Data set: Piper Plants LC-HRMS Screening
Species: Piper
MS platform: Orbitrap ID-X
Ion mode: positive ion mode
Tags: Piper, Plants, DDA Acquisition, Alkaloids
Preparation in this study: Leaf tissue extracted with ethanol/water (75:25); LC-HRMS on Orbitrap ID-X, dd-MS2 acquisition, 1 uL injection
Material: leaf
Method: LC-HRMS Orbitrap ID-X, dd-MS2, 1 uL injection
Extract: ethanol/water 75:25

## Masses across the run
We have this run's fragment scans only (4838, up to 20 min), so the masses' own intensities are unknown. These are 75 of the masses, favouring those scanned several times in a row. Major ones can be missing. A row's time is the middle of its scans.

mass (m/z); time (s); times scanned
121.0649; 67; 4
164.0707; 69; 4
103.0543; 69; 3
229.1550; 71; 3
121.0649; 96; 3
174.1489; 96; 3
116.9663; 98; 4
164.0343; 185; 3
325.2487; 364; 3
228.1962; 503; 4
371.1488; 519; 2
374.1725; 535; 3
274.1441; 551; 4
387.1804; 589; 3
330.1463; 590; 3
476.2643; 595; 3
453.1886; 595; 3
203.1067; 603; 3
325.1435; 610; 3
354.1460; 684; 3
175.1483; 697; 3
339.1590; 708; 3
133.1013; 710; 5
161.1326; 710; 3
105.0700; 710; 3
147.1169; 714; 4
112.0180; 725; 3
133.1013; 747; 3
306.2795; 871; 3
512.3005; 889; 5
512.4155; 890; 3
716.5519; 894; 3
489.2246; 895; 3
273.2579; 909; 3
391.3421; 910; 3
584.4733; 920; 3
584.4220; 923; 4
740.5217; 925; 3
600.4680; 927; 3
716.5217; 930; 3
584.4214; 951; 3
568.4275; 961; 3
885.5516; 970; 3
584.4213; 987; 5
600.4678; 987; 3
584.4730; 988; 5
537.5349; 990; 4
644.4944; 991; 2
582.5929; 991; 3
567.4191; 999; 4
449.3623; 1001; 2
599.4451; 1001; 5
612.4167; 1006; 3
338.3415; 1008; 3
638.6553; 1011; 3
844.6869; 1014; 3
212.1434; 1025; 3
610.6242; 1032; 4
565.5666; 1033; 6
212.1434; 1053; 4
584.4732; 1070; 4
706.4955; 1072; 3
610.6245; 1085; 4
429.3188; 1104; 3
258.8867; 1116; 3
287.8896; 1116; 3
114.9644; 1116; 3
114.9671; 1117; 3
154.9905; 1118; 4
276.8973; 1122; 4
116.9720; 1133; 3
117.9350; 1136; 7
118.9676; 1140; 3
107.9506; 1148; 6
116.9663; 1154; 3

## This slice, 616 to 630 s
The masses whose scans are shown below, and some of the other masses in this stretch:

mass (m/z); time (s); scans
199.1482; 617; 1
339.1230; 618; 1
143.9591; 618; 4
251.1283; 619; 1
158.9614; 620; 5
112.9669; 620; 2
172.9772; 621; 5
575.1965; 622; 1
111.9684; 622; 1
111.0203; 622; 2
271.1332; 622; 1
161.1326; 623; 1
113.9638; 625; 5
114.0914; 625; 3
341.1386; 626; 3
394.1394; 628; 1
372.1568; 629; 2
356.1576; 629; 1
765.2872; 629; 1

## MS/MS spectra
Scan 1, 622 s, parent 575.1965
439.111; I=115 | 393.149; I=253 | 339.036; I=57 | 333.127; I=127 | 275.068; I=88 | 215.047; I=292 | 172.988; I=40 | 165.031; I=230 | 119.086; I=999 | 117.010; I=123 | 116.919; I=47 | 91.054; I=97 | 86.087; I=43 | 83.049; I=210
Small ions: 119.086 C9H11+, 91.054 C7H7+, 83.049 C5H7O+.

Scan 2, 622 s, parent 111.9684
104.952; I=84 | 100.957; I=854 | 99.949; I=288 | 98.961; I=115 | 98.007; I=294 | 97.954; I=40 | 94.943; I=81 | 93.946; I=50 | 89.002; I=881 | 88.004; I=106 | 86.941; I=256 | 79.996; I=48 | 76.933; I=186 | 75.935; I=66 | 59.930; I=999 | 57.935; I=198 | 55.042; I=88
Likely inorganic or metal-containing ion.

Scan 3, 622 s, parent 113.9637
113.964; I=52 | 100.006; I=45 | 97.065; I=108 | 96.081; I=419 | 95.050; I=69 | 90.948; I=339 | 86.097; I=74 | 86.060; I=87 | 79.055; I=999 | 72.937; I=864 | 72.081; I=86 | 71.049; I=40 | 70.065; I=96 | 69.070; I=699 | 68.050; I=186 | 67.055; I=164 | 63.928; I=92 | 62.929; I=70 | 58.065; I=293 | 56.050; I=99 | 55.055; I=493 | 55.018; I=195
No confident match or formula.

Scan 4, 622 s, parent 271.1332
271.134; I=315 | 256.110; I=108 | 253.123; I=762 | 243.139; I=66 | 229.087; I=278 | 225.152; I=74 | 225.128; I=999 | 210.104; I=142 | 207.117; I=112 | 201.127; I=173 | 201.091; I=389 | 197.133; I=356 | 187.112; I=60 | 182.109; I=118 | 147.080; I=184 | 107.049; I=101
C17H19O3+; most likely C17H18O3 as [M+H]+. No structure assigned.
Peak formulas, by exact mass:
m/z 107.049 C7H7O+
m/z 147.080 C10H11O+
m/z 182.109 C14H14+•
m/z 187.112 C13H15O+ (loss of C4H4O2)
m/z 197.133 C15H17+ (loss of C2H2O3)
m/z 201.091 C13H13O2+ (loss of C4H6O)
m/z 201.127 C14H17O+ (loss of C3H2O2)
m/z 207.117 C16H15+ (loss of CH2O2 + H2O)
m/z 210.104 C15H14O+•
m/z 225.128 C16H17O+ (loss of CH2O2)
m/z 271.134 C17H19O3+ (precursor)

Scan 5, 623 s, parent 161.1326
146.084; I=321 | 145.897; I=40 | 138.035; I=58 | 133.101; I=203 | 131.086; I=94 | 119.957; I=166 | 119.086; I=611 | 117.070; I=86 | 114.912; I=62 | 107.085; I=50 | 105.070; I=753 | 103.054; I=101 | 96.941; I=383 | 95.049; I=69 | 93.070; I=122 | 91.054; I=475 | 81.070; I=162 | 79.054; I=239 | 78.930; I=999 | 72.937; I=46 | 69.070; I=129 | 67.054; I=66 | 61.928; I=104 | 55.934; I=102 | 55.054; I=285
Ion formula probably C12H17+.
Peak formulas, by exact mass:
m/z 55.054 C4H7+
m/z 67.054 C5H7+ (loss of C7H10)
m/z 69.070 C5H9+ (loss of C7H8)
m/z 79.054 C6H7+ (loss of C6H10)
m/z 81.070 C6H9+ (loss of C6H8)
m/z 91.054 C7H7+ (loss of C5H10)
m/z 93.070 C7H9+ (loss of C5H8)
m/z 103.054 C8H7+ (loss of C4H10)
m/z 105.070 C8H9+ (loss of C4H8)
m/z 107.085 C8H11+ (loss of C4H6)
m/z 117.070 C9H9+ (loss of C3H8)
m/z 119.086 C9H11+ (loss of C3H6)
m/z 131.086 C10H11+ (loss of C2H6)
m/z 133.101 C10H13+ (loss of C2H4)
Candidates for C12H18O [M+H-H2O]+, with the chance of each:
1-ethenyl-2-methyl-5-prop-1-en-2-ylcyclohex-2-en-1-ol, C=CC1(O)CC(C(=C)C)CC=C1C: 9%
CC1(C)C2CC=C(C3(O)CC3)C1C2: 9%
3-(6,6-dimethyl-2-bicyclo[3.1.1]hept-2-enyl)prop-2-en-1-ol, CC1(C)C2CC=C(C=CCO)C1C2: 3%
not listed: 79%

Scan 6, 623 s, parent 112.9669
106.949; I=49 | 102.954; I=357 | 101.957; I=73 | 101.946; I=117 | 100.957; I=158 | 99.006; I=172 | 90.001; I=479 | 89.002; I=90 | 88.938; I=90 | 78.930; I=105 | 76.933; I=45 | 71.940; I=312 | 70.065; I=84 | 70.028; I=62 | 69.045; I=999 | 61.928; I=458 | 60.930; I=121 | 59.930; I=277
Likely inorganic or metal-containing ion.

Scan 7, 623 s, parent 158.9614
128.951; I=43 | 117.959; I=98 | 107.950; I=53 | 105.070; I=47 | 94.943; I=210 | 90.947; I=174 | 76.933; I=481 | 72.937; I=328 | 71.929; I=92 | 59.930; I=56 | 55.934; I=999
Likely salt cluster ion.

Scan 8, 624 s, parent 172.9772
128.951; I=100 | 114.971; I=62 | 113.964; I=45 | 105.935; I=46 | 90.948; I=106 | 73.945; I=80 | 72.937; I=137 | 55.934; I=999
Likely inorganic or metal-containing ion.

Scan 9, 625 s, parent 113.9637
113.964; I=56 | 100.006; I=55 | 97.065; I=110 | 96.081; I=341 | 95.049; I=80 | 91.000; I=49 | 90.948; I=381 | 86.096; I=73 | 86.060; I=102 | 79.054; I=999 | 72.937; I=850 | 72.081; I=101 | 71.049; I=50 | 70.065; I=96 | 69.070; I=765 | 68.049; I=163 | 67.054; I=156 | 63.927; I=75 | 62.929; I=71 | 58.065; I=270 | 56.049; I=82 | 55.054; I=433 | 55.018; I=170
No annotation.

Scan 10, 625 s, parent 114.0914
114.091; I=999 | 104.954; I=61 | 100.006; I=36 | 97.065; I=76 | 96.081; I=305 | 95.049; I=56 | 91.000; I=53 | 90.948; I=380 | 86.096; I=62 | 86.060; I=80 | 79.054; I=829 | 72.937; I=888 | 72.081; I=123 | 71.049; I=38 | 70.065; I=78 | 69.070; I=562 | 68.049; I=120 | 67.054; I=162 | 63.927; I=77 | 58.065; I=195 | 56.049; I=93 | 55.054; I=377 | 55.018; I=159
C6H12NO+; most likely C6H11NO as [M+H]+. No structure assigned.
Peak formulas, by exact mass:
m/z 55.018 C3H3O+ (loss of C3H9N)
m/z 55.054 C4H7+ (loss of C2H5NO)
m/z 56.049 C3H6N+ (loss of C3H6O)
m/z 58.065 C3H8N+ (loss of C3H4O)
m/z 67.054 C5H7+ (loss of CH5NO)
m/z 68.049 C4H6N+ (loss of C2H6O)
m/z 69.070 C5H9+ (loss of CH3NO)
m/z 70.065 C4H8N+ (loss of C2H4O)
m/z 71.049 C4H7O+ (loss of C2H5N)
m/z 72.081 C4H10N+ (loss of C2H2O)
m/z 79.054 C6H7+ (loss of H2O + NH3)
m/z 86.060 C4H8NO+ (loss of C2H4)
m/z 86.096 C5H12N+ (loss of CO)
m/z 96.081 C6H10N+ (loss of H2O)
m/z 97.065 C6H9O+ (loss of NH3)
m/z 114.091 C6H12NO+ (precursor)
Candidates, with the chance of each:
Caprolactam, OC1=NCCCCC1 as [M+H]+: 12%
Aminocaproic acid, NCCCCCC(=O)O as [M+H-H2O]+: 4%
Leucine, CC(C)CC(N)C(=O)O as [M+H-H2O]+: 4%
3-iminohexan-2-one, CCCC(=N)C(C)=O as [M+H]+: 3%
not listed: 77%

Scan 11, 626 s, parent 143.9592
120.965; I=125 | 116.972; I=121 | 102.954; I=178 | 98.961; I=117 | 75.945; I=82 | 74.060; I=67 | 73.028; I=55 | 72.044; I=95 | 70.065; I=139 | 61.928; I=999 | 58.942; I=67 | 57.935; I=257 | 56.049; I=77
Likely inorganic or metal-containing ion.

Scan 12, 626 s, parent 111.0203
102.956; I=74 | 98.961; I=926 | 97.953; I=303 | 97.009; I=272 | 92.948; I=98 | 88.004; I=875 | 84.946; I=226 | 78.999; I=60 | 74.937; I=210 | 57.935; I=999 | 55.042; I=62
Likely inorganic or metal-containing ion.

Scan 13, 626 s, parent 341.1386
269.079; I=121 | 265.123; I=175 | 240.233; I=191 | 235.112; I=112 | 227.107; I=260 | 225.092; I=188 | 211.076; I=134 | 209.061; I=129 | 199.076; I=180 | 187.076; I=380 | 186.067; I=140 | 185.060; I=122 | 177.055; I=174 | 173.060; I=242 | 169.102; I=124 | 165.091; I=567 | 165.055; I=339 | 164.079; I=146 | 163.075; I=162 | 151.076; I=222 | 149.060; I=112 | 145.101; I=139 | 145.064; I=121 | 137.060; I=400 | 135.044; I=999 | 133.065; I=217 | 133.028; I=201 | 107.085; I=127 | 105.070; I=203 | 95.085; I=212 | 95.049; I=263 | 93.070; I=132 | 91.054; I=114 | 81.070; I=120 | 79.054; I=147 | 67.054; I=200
Ion formula probably C20H21O5+.
Peak formulas, by exact mass:
m/z 67.054 C5H7+
m/z 79.054 C6H7+
m/z 81.070 C6H9+
m/z 91.054 C7H7+
m/z 93.070 C7H9+
m/z 95.049 C6H7O+
m/z 95.085 C7H11+
m/z 105.070 C8H9+
m/z 107.085 C8H11+
m/z 133.028 C8H5O2+
m/z 133.065 C9H9O+
m/z 135.044 C8H7O2+
m/z 137.060 C8H9O2+
m/z 145.064 C10H9O+
m/z 145.101 C11H13+
m/z 149.060 C9H9O2+
m/z 151.076 C9H11O2+
m/z 163.075 C10H11O2+
m/z 165.055 C9H9O3+
m/z 165.091 C10H13O2+
m/z 169.102 C13H13+
m/z 173.060 C11H9O2+
m/z 177.055 C10H9O3+
m/z 185.060 C12H9O2+
m/z 186.067 C12H10O2+•
m/z 187.076 C12H11O2+
m/z 199.076 C13H11O2+
m/z 225.092 C15H13O2+
m/z 227.107 C15H15O2+
m/z 235.112 C17H15O+
m/z 265.123 C18H17O2+ (loss of C2H4O3)
Candidates for C20H20O5 [M+H]+, with the chance of each:
Futoenone, COC1=CC23CC(CC(c4ccc5c(c4)OCO5)C2C)OC3=CC1=O: 20%
Burchellin, C=CCC12C=C(OC)C(=O)C=C1OC(c1ccc3c(c1)OCO3)C2C: 5%
C=CCC12C(=O)C=C(OC)C(=O)C1C(c1ccc3c(c1)OCO3)C2C: 3%
not listed: 72%

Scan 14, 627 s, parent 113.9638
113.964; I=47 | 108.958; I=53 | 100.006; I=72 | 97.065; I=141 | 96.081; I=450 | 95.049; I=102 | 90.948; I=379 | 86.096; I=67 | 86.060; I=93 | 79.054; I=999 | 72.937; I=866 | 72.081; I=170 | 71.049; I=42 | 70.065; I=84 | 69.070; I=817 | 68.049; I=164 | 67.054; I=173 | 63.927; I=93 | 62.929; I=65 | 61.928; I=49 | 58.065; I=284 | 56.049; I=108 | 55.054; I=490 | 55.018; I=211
No confident match or formula.

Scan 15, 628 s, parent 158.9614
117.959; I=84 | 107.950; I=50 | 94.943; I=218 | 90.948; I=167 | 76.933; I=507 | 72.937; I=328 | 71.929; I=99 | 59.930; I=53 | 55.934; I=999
Likely salt cluster ion.

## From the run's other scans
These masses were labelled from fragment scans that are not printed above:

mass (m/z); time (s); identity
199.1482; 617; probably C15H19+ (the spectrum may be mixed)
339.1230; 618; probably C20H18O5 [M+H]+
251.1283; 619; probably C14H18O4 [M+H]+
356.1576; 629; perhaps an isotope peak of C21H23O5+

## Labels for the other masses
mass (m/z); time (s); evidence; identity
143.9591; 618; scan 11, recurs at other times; probably an inorganic or metal-containing ion (perhaps background, or a peak's tail)
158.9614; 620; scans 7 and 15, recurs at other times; probably a salt cluster ion (perhaps background, or a peak's tail)
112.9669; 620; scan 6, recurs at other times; probably an inorganic or metal-containing ion (perhaps background, or a peak's tail)
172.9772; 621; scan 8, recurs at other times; probably an inorganic or metal-containing ion (perhaps background, or a peak's tail)
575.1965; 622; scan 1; unknown
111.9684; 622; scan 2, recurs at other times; probably an inorganic or metal-containing ion (perhaps background, or a peak's tail)
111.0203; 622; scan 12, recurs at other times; probably an inorganic or metal-containing ion (perhaps background, or a peak's tail)
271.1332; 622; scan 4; probably C17H18O3 [M+H]+
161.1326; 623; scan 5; tentatively C12H17+
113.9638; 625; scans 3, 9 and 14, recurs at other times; unknown (perhaps background, or a peak's tail)
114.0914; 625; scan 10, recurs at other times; probably C6H11NO [M+H]+ (perhaps background, or a peak's tail)
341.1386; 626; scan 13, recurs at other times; tentatively C20H21O5+ (perhaps background, or a peak's tail)
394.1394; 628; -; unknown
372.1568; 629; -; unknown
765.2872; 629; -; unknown